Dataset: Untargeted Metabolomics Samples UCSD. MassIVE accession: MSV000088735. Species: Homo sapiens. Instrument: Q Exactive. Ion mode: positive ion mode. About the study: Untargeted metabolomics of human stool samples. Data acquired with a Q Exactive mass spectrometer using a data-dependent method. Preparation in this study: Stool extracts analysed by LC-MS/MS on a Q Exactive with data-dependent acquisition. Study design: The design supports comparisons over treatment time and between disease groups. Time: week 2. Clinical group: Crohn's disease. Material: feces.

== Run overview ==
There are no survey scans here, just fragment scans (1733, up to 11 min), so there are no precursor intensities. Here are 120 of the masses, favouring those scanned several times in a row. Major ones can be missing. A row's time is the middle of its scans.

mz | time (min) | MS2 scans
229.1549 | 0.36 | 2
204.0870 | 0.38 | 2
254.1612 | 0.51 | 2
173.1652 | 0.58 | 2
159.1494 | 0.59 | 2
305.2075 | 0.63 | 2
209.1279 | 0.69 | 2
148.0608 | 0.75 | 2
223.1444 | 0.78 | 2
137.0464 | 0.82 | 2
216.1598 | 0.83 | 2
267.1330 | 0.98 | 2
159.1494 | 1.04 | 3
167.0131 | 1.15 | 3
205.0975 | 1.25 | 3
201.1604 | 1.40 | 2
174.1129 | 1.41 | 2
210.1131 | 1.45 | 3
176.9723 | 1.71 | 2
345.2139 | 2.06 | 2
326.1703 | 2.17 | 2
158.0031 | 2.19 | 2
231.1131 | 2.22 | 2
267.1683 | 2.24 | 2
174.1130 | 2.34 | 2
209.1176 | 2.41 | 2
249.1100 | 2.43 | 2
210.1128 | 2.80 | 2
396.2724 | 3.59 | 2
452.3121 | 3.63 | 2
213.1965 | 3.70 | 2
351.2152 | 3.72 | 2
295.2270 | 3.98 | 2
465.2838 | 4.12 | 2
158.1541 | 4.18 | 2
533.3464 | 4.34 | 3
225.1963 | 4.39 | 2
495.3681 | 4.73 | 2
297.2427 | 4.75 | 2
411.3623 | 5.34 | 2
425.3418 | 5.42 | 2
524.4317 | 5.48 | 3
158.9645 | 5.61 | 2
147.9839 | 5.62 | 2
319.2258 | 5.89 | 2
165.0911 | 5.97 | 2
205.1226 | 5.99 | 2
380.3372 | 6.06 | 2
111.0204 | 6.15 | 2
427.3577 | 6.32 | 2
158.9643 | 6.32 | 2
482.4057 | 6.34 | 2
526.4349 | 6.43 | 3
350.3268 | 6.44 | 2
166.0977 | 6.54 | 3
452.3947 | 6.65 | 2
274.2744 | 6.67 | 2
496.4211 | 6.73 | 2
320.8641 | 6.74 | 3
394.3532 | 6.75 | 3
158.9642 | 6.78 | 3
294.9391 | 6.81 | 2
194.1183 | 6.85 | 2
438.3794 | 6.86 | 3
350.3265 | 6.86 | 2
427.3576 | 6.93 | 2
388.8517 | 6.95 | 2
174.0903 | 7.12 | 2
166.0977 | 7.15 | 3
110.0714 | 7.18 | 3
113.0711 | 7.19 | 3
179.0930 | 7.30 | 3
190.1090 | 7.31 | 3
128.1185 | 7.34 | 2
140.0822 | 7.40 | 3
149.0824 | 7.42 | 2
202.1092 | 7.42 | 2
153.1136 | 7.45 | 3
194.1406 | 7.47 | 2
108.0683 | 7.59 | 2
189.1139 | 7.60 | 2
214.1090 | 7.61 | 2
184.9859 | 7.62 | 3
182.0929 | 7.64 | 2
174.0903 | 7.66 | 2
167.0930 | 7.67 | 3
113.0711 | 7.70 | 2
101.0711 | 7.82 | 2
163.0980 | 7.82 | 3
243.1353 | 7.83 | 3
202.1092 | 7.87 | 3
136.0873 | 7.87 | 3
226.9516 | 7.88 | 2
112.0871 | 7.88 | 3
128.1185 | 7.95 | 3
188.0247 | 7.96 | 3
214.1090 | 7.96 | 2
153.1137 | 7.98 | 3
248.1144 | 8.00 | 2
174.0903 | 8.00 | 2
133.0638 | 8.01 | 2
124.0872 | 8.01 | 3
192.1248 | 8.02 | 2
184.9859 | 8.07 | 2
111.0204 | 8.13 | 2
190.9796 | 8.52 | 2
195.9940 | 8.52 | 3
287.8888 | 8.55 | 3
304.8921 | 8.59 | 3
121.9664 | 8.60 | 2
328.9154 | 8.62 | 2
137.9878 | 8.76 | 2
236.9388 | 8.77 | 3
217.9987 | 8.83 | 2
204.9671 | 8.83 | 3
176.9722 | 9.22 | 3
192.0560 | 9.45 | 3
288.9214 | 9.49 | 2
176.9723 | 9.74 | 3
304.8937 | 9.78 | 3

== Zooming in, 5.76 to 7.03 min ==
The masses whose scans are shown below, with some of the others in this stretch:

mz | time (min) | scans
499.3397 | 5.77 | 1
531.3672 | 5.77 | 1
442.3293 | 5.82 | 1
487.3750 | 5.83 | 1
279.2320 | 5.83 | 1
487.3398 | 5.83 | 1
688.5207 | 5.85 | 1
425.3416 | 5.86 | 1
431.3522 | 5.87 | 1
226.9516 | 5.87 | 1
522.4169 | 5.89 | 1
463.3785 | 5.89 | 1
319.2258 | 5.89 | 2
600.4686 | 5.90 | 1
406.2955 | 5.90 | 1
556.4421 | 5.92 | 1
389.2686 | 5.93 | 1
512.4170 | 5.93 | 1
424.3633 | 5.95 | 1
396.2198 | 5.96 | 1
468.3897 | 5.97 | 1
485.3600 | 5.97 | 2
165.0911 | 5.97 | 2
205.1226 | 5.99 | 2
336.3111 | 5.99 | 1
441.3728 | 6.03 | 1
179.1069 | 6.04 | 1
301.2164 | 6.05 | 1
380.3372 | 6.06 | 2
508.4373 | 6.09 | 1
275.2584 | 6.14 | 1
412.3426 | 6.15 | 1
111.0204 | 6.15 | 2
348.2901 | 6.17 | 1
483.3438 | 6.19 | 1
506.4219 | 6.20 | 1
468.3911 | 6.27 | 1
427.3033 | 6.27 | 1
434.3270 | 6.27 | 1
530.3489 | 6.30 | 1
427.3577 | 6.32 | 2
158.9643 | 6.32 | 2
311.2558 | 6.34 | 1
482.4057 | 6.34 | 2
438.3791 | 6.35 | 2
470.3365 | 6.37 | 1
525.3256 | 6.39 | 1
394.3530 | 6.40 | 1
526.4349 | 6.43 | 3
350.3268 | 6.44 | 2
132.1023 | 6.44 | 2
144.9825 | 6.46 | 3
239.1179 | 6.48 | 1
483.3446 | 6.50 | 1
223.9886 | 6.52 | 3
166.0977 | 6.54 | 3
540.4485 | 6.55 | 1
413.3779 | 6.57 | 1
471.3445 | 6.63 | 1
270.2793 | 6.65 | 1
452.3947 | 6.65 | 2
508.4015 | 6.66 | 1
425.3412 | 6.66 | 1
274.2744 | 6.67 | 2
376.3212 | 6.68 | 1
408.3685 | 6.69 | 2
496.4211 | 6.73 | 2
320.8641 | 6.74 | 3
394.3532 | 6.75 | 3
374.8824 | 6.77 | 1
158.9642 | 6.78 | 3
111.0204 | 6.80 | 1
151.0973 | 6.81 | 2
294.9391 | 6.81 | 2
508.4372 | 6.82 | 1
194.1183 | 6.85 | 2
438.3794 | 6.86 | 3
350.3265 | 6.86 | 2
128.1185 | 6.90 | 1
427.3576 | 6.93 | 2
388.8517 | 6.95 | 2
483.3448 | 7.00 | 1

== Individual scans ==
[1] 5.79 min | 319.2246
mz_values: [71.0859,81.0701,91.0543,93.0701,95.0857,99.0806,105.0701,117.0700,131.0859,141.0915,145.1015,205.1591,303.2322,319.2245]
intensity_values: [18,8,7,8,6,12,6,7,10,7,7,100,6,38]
Likely the lipid FA 18:2;O (C18H32O3, [M+Na]+). Another ion of the same compound would help confirm this. (p = 0.81).
Assigned peaks:
  71.0859: C5H11+
  81.0701: C6H9+
  91.0543: C7H7+
  93.0701: C7H9+
  95.0857: C7H11+
  99.0806: C6H11O+
  105.0701: C8H9+
  117.0700: C9H9+
  131.0859: C10H11+
  141.0915: C8H13O2+
  145.1015: C11H13+
  205.1591: C14H21O+
  319.2245: C18H32NaO3+ precursor

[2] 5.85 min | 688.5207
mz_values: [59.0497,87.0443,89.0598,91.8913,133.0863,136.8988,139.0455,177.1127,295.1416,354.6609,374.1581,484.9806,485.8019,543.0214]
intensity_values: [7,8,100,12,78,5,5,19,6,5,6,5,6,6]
Tentatively CCCCCCCCCCCCOCCOCCOCCOCCOCCOCCOCCOCCOCCOCCOCCO or a related isomer (C34H70O12, [M+NH4]+). (p = 0.65).
Assigned peaks:
  59.0497: C3H7O+
  87.0443: C4H7O2+
  89.0598: C4H9O2+
  133.0863: C6H13O3+
  177.1127: C8H17O4+

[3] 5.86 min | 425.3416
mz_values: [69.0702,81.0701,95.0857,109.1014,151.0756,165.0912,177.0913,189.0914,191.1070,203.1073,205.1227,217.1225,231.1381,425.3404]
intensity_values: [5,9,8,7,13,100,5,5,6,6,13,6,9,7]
[M+H]+ of C29H44O2; best candidate, uncertain: alpha-Tocotrienol, CC(C)=CCCC(C)=CCCC(C)=CCCC1(C)CCc2c(C)c(O)c(C)c(C)c2O1. (p = 0.65).
Assigned peaks:
  69.0702: C5H9+
  81.0701: C6H9+
  95.0857: C7H11+
  109.1014: C8H13+
  151.0756: C9H11O2+
  165.0912: C10H13O2+
  177.0913: C11H13O2+
  189.0914: C12H13O2+
  191.1070: C12H15O2+
  203.1073: C13H15O2+
  205.1227: C13H17O2+
  217.1225: C14H17O2+
  231.1381: C15H19O2+
  425.3404: C29H45O2+ precursor
Chance of each structure for C29H44O2 [M+H]+:
  alpha-Tocotrienol, CC(C)=CCCC(C)=CCCC(C)=CCCC1(C)CCc2c(C)c(O)c(C)c(C)c2O1, p=65%
  C=CC(=C(C)CCC=C(C)CCCC(C)C)C1(C)CCc2c(C)c(O)c(C)c(C)c2O1, p=3%
  other, p=32%

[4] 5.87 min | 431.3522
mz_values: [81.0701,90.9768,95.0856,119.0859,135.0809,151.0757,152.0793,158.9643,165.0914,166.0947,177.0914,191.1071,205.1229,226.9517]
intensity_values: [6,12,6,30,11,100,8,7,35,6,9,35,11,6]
Likely formula C28H46O3 ([M+H]+, ion C28H47O3+). (p = 0.72).
Assigned peaks:
  81.0701: C6H9+
  95.0856: C7H11+
  119.0859: C9H11+
  135.0809: C9H11O+
  151.0757: C9H11O2+
  165.0914: C10H13O2+
  177.0914: C11H13O2+
  191.1071: C12H15O2+
  205.1229: C13H17O2+

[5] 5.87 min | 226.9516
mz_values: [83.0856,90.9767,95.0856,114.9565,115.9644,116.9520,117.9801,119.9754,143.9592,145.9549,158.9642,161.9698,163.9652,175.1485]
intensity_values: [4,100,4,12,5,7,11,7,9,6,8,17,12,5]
Reads as salt cluster ion. (p = 0.80)

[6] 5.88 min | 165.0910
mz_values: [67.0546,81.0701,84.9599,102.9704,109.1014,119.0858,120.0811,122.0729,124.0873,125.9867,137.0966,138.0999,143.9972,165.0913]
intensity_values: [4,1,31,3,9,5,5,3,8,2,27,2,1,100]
Neutral losses: CO to 137.0966, CH2O2 to 119.0858. Low-mass fragments fit 137.0966 C9H13O+, 124.0873 C6H10N3+, 120.0811 C8H10N+, 119.0858 C9H11+, 109.1014 C8H13+, 67.0546 C5H7+. No formula scored well. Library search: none.

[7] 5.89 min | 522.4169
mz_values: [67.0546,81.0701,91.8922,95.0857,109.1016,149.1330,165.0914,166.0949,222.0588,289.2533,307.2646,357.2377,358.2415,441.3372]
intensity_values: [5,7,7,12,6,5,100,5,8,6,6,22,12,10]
Low-mass fragments fit 149.1330 C11H17+, 109.1016 C8H13+, 95.0857 C7H11+, 81.0701 C6H9+, 67.0546 C5H7+. Formula candidates: C31H56NO5+, score 0.39. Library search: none.

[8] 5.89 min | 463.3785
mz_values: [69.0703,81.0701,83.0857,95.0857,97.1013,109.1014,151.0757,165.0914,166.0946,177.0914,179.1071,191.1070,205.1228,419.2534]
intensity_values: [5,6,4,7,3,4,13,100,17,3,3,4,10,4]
Likely formula C29H50O4 ([M+H]+, ion C29H51O4+). (p = 0.94). Class: Prenol lipids.
Assigned peaks:
  69.0703: C5H9+
  81.0701: C6H9+
  83.0857: C6H11+
  95.0857: C7H11+
  109.1014: C8H13+
  151.0757: C9H11O2+
  165.0914: C10H13O2+
  205.1228: C13H17O2+
Chance of each structure for C29H50O4 [M+H]+:
  Cc1c(C)c2c(c(C)c1O)CCC(C)(CCCC(C)CCCC(C)(O)CCCC(C)(C)O)O2, p=18%
  Cc1c(C)c2c(c(C)c1O)CCC(C)(CCCC(C)CC(O)CC(C)CCCC(C)(C)O)O2, p=5%
  CC1=C(C)C(=O)C(CCC(C)(O)CCCC(C)CCCC(C)CCCC(C)CO)=C(C)C1=O, p=5%
  other, p=72%

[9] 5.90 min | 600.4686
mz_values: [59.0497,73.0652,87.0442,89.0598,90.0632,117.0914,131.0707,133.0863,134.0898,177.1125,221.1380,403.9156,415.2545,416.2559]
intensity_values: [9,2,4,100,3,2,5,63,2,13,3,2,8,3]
Likely Polidocanol, CCCCCCCCCCCCOCCOCCOCCOCCOCCOCCOCCOCCOCCO or a close isomer (C30H62O10, [M+NH4]+). (p = 0.85).
Assigned peaks:
  59.0497: C3H7O+
  87.0442: C4H7O2+
  89.0598: C4H9O2+
  131.0707: C6H11O3+
  133.0863: C6H13O3+
  177.1125: C8H17O4+
  415.2545: C18H39O10+

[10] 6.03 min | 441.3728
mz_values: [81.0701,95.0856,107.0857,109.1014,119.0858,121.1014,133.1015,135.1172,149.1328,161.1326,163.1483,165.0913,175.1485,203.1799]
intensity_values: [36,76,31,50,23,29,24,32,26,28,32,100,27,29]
Likely formula C30H48O2 ([M+H]+, ion C30H49O2+). (p = 0.81). Class: Prenol lipids.
Assigned peaks:
  81.0701: C6H9+
  95.0856: C7H11+
  107.0857: C8H11+
  109.1014: C8H13+
  119.0858: C9H11+
  121.1014: C9H13+
  133.1015: C10H13+
  135.1172: C10H15+
  149.1328: C11H17+
  161.1326: C12H17+
  163.1483: C12H19+
  165.0913: C10H13O2+
  175.1485: C13H19+
  203.1799: C15H23+
Chance of each structure for C30H48O2 [M+H]+:
  allobetulone, CC1(C)CCC23CCC4(C)C(CCC5C6(C)CCC(=O)C(C)(C)C6CCC54C)C2C1OC3, p=8%
  Canophyllal, CC1C(=O)CCC2C1(C)CCC1C2(C)CCC2(C)C3CC(C)(C)CCC3(C=O)CCC12C, p=6%
  other, p=86%

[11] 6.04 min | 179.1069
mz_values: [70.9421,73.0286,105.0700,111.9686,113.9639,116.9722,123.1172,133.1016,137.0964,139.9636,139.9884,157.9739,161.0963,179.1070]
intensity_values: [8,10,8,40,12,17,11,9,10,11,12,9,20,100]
Likely formula C11H14O2 ([M+H]+, ion C11H15O2+).

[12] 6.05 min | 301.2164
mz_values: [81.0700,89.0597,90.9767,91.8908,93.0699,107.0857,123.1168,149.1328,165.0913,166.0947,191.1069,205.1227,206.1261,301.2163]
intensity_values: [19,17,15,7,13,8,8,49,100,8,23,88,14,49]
Composition C20H29O2+; not identified further. (p = 1.00).
Assigned peaks:
  81.0700: C6H9+
  93.0699: C7H9+
  107.0857: C8H11+
  123.1168: C9H15+
  149.1328: C11H17+
  165.0913: C10H13O2+
  191.1069: C12H15O2+
  205.1227: C13H17O2+
  301.2163: C20H29O2+ precursor

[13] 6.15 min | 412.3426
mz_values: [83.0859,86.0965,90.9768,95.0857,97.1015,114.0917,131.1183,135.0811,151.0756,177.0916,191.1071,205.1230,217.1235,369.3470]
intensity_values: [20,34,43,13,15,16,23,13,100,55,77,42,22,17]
Composition C24H46NO4+; not identified further. (p = 0.99).
Assigned peaks:
  83.0859: C6H11+
  86.0965: C5H12N+
  95.0857: C7H11+
  97.1015: C7H13+
  114.0917: C6H12NO+
  135.0811: C9H11O+
  151.0756: C9H11O2+
  177.0916: C11H13O2+
  191.1071: C12H15O2+
  205.1230: C13H17O2+
  217.1235: C14H17O2+

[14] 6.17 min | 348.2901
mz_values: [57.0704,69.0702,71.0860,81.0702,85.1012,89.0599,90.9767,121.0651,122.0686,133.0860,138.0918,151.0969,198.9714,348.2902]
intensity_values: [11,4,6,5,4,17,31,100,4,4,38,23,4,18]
Composition C22H38NO2+; not identified further. (p = 1.00).
Assigned peaks:
  57.0704: C4H9+
  69.0702: C5H9+
  71.0860: C5H11+
  81.0702: C6H9+
  85.1012: C6H13+
  121.0651: C8H9O+
  138.0918: C8H12NO+
  348.2902: C22H38NO2+ precursor

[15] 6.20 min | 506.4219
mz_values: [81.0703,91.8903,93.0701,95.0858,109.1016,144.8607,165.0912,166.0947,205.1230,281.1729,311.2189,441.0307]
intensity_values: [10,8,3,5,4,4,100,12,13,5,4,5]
Low-mass fragments fit 81.0703 C6H9+. Formula candidates: C31H56NO4+, score 0.48. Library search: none.

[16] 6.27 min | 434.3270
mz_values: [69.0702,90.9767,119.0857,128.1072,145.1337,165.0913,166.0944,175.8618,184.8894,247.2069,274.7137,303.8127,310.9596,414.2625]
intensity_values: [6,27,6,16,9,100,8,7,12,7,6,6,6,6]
Ion formula probably C26H44NO4+. (p = 0.84).
Assigned peaks:
  69.0702: C5H9+
  119.0857: C9H11+
  165.0913: C10H13O2+
  247.2069: C17H27O+
Chance of each structure for C26H40O4 [M+NH4]+:
  CC(=CCCCCC(C)C(=O)O)CCCC1(C)CCc2c(C)c(O)c(C)c(C)c2O1, p=29%
  CC(C)=CCCC(C)=CCOCCOCC1(C)CCc2c(C)c(O)c(C)c(C)c2O1, p=4%
  other, p=67%

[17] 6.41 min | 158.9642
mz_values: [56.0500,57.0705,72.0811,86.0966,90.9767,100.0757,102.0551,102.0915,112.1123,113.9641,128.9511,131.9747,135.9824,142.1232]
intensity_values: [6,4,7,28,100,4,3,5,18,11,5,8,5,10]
Reads as salt cluster ion. A better scan would help confirm this. (p = 0.78)

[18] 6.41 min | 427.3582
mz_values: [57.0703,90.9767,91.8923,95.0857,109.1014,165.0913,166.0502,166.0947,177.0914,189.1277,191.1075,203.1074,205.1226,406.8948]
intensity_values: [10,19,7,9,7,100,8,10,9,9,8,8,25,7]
Likely formula C29H46O2 ([M+H]+, ion C29H47O2+). (p = 0.77). Class: Prenol lipids.
Assigned peaks:
  57.0703: C4H9+
  95.0857: C7H11+
  109.1014: C8H13+
  165.0913: C10H13O2+
  177.0914: C11H13O2+
  189.1277: C13H17O+
  191.1075: C12H15O2+
  203.1074: C13H15O2+
  205.1226: C13H17O2+
Chance of each structure for C29H46O2 [M+H]+:
  CC(C)=CCCC(C)=CCCC(C)CCCC1(C)CCc2c(C)c(O)c(C)c(C)c2O1, p=14%
  C=CC(C(C)CCC=C(C)CCCC(C)C)C1(C)CCc2c(C)c(O)c(C)c(C)c2O1, p=4%
  CC(C)=CCCC(C)CCCC(C)=CCCC1(C)CCc2c(C)c(O)c(C)c(C)c2O1 (in silico), p=3%
  other, p=79%

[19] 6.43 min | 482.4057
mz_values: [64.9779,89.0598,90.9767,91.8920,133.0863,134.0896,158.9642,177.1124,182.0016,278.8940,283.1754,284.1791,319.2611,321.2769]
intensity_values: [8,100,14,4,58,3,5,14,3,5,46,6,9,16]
Likely formula C25H52O7 ([M+NH4]+, ion C25H56NO7+). (p = 0.88).
Assigned peaks:
  283.1754: C12H27O7+
Chance of each structure for C25H52O7 [M+NH4]+:
  CCCCCCCCCCCCCOCCOCCOCCOCCOCCOCCO, p=23%
  CCCCCCCCCCCC(C)OCCOCCOCCOCCOCCOCCO (in silico), p=9%
  other, p=68%

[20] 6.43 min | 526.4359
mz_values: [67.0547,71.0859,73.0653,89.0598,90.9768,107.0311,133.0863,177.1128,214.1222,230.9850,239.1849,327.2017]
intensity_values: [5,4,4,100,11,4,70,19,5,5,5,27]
Low-mass fragments fit 133.0863 C6H13O3+, 89.0598 C4H9O2+, 67.0547 C5H7+. Often a marker: 133.0863 (polyethylene glycol unit), 89.0598 (polyethylene glycol unit); isomers are possible. No formula scored well. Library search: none.

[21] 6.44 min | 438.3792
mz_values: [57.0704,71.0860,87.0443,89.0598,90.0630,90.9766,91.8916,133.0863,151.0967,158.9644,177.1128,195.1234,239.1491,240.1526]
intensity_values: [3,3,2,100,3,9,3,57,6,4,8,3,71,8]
Likely formula C23H48O6 ([M+NH4]+, ion C23H52NO6+). (p = 0.90).
Assigned peaks:
  151.0967: C6H15O4+
  239.1491: C10H23O6+
Chance of each structure for C23H48O6 [M+NH4]+:
  2-[2-[2-[2-(2-tridecoxyethoxy)ethoxy]ethoxy]ethoxy]ethanol, CCCCCCCCCCCCCOCCOCCOCCOCCOCCO, p=13%
  CCCCCCCCCCCC(C)OCCOCCOCCOCCOCCO (in silico), p=8%
  CCCCCCCC(CCCCC)OCCOCCOCCOCCOCCO, p=3%
  other, p=76%

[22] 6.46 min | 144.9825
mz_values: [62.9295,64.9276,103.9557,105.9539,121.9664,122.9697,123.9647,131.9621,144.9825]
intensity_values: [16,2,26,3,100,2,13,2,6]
Reads as inorganic or metal-containing ion. (p = 0.80)

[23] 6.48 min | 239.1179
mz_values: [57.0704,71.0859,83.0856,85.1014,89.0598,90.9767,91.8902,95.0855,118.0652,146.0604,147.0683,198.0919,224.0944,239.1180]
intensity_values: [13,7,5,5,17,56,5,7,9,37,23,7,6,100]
Ion formula probably C15H15N2O+. This spectrum alone may not be enough to confirm it. (p = 0.84).
Assigned peaks:
  57.0704: C4H9+
  95.0855: C7H11+
  118.0652: C8H8N+
  146.0604: C9H8NO+
  147.0683: C9H9NO+•
  198.0919: C13H12NO+
  239.1180: C15H15N2O+ precursor

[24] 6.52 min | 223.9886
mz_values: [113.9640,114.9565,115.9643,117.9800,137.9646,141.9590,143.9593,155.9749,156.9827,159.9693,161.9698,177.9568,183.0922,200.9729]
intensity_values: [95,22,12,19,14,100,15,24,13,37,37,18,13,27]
Reads as inorganic or metal-containing ion. (p = 0.80)

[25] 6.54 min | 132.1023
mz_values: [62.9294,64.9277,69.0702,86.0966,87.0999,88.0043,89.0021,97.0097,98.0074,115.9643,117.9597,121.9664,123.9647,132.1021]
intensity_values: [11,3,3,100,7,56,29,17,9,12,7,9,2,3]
Likely formula C6H13NO2 ([M+H]+, ion C6H14NO2+). Some main peaks are unassigned, so the spectrum may be mixed.

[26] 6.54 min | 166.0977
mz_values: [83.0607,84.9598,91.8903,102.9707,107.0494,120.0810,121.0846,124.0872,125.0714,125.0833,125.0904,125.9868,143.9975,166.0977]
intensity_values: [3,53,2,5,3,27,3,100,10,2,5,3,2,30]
Likely formula C8H11N3O ([M+H]+, ion C8H12N3O+). (p = 0.77).
Assigned peaks:
  124.0872: C6H10N3+
  125.0714: C6H9N2O+
  166.0977: C8H12N3O+ precursor

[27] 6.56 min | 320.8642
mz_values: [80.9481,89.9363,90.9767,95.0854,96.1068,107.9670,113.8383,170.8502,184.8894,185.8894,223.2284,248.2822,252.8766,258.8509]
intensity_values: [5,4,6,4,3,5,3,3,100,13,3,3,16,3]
Reads as inorganic or metal-containing ion. (p = 0.80)

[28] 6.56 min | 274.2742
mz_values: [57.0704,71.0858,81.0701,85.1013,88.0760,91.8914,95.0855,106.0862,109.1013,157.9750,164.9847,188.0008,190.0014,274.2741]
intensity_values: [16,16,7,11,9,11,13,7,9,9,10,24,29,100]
Composition C16H36NO2+; not identified further.

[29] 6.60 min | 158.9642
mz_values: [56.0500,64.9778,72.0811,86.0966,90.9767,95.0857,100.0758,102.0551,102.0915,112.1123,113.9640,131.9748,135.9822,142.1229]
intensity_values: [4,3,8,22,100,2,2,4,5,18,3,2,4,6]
Reads as salt cluster ion. A better scan would help confirm this. (p = 0.78)

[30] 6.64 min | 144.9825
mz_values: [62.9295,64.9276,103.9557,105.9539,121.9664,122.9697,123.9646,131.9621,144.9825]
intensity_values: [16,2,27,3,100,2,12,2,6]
Reads as inorganic or metal-containing ion. (p = 0.80)

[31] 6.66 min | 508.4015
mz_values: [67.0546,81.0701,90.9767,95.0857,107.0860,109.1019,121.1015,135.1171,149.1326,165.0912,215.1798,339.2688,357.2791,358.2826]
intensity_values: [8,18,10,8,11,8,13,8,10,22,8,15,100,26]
Likely formula C30H50O5 ([M+NH4]+, ion C30H54NO5+). Some main peaks are unassigned, so the spectrum may be mixed.

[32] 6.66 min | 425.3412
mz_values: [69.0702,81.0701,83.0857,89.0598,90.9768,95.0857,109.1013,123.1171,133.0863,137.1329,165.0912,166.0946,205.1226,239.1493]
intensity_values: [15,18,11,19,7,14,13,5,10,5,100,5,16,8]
[M+H]+ of C29H44O2; best candidate, uncertain: alpha-Tocotrienol, CC(C)=CCCC(C)=CCCC(C)=CCCC1(C)CCc2c(C)c(O)c(C)c(C)c2O1. (p = 0.63).
Assigned peaks:
  69.0702: C5H9+
  81.0701: C6H9+
  83.0857: C6H11+
  95.0857: C7H11+
  109.1013: C8H13+
  123.1171: C9H15+
  137.1329: C10H17+
  165.0912: C10H13O2+
  205.1226: C13H17O2+
Chance of each structure for C29H44O2 [M+H]+:
  alpha-Tocotrienol, CC(C)=CCCC(C)=CCCC(C)=CCCC1(C)CCc2c(C)c(O)c(C)c(C)c2O1, p=63%
  C=CC(=C(C)CCC=C(C)CCCC(C)C)C1(C)CCc2c(C)c(O)c(C)c(C)c2O1, p=3%
  other, p=34%

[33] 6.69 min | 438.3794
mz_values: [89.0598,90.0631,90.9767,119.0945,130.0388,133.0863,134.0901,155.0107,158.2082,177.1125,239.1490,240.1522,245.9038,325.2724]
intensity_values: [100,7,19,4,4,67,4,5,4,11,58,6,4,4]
Likely formula C23H48O6 ([M+NH4]+, ion C23H52NO6+). (p = 0.89).
Assigned peaks:
  239.1490: C10H23O6+
Chance of each structure for C23H48O6 [M+NH4]+:
  2-[2-[2-[2-(2-tridecoxyethoxy)ethoxy]ethoxy]ethoxy]ethanol, CCCCCCCCCCCCCOCCOCCOCCOCCOCCO, p=13%
  CCCCCCCCCCCC(C)OCCOCCOCCOCCOCCO (in silico), p=8%
  CCCCCCCC(CCCCC)OCCOCCOCCOCCOCCO, p=3%
  other, p=76%

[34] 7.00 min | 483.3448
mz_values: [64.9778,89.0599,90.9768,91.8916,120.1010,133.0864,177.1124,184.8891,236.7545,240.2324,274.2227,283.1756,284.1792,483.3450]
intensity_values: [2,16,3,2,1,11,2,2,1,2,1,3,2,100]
Low-mass fragments fit 133.0864 C6H13O3+, 89.0599 C4H9O2+. Often a marker: 133.0864 (polyethylene glycol unit), 89.0599 (polyethylene glycol unit); isomers are possible. No formula scored well. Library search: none.

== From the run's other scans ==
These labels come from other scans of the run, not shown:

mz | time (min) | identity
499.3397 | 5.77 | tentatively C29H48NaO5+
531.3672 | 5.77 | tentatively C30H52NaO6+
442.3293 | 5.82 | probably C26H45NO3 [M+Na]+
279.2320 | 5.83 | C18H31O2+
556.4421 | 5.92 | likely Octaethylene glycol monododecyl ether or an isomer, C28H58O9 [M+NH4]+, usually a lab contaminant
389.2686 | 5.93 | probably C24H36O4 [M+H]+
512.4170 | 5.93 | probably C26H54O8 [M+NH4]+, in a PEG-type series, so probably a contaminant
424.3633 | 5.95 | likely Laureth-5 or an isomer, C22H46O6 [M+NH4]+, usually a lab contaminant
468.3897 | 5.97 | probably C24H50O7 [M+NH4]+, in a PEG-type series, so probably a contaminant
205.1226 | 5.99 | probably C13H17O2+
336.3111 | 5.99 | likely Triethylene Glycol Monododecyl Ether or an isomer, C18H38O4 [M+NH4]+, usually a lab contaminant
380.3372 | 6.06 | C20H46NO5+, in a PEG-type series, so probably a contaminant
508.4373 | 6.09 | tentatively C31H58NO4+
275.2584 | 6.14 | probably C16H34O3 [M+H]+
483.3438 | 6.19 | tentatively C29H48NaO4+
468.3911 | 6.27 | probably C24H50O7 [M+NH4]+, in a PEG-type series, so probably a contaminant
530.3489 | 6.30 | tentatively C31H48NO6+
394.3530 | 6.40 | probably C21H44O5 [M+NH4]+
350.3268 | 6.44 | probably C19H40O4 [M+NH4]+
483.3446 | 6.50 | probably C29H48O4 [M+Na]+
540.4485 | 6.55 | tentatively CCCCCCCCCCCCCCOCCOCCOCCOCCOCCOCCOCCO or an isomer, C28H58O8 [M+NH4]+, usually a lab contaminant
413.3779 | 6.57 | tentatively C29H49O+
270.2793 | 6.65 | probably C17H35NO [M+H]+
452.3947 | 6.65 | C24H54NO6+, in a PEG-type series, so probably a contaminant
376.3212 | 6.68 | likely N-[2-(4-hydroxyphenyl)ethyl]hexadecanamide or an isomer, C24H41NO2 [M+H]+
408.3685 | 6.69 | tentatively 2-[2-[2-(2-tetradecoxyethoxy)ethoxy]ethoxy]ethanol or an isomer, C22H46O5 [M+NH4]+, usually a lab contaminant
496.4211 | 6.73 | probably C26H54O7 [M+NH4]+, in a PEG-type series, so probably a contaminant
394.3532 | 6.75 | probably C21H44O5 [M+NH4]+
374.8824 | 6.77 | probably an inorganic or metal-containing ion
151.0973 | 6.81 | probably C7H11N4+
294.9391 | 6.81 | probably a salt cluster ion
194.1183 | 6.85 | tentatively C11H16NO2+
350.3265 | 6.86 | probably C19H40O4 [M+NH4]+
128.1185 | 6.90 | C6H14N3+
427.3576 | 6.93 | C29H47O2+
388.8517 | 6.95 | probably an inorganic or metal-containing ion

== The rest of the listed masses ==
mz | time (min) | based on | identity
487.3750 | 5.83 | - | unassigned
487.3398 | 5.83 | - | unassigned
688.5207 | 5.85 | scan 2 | tentatively CCCCCCCCCCCCOCCOCCOCCOCCOCCOCCOCCOCCOCCOCCOCCO or an isomer, C34H70O12 [M+NH4]+, usually a lab contaminant
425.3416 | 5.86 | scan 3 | tentatively alpha-Tocotrienol, C29H44O2 [M+H]+
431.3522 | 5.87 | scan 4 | probably C28H46O3 [M+H]+
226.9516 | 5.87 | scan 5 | probably a salt cluster ion
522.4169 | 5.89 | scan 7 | unassigned
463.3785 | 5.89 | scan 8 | probably C29H50O4 [M+H]+
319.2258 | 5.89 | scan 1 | likely FA 18:2;O, C18H32O3 [M+Na]+
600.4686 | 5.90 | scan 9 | likely Polidocanol or an isomer, C30H62O10 [M+NH4]+, usually a lab contaminant
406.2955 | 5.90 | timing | probably [M+NH4]+ of the molecule that gives 389.2686 (C24H36O4)
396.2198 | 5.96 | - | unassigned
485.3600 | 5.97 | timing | probably [M+Na]+ of the molecule that gives 463.3785 (C29H50O4)
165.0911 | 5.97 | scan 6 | unassigned
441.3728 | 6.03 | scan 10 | probably C30H48O2 [M+H]+
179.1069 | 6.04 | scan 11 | probably C11H14O2 [M+H]+
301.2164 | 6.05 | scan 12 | C20H29O2+
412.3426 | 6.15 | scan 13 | C24H46NO4+
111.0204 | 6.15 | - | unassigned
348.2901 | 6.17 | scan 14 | C22H38NO2+
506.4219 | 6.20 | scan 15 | unassigned
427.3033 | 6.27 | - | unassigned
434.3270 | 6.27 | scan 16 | tentatively C26H44NO4+
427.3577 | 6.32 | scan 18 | probably C29H46O2 [M+H]+
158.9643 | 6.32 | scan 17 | probably a salt cluster ion
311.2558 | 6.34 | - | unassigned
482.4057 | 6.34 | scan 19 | probably C25H52O7 [M+NH4]+
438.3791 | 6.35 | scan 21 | probably C23H48O6 [M+NH4]+
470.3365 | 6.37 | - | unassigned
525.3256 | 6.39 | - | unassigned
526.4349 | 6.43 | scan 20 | unassigned
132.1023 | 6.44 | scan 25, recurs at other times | probably C6H13NO2 [M+H]+ (the spectrum may be mixed) (perhaps background, or a peak's tail)
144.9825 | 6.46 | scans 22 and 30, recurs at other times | probably an inorganic or metal-containing ion (perhaps background, or a peak's tail)
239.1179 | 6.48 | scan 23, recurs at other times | tentatively C15H15N2O+ (perhaps background, or a peak's tail)
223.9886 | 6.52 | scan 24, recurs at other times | probably an inorganic or metal-containing ion (perhaps background, or a peak's tail)
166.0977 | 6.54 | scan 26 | probably C8H11N3O [M+H]+
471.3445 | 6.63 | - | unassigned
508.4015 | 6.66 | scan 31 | probably C30H50O5 [M+NH4]+ (the spectrum may be mixed)
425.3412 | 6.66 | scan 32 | tentatively alpha-Tocotrienol, C29H44O2 [M+H]+
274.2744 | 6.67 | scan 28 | probably C16H36NO2+
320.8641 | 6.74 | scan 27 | probably an inorganic or metal-containing ion
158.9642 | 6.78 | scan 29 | probably a salt cluster ion
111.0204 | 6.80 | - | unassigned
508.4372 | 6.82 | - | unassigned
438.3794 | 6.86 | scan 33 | probably C23H48O6 [M+NH4]+
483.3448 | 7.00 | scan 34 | unassigned

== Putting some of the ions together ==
- At 5.89 min, 2 masses probably come from one molecule, C29H50O4: 463.3785 [M+H]+ and 485.3600 [M+Na]+.
- At 5.93 min, 2 masses probably come from one molecule, C24H36O4: 389.2686 [M+H]+ and 406.2955 [M+NH4]+.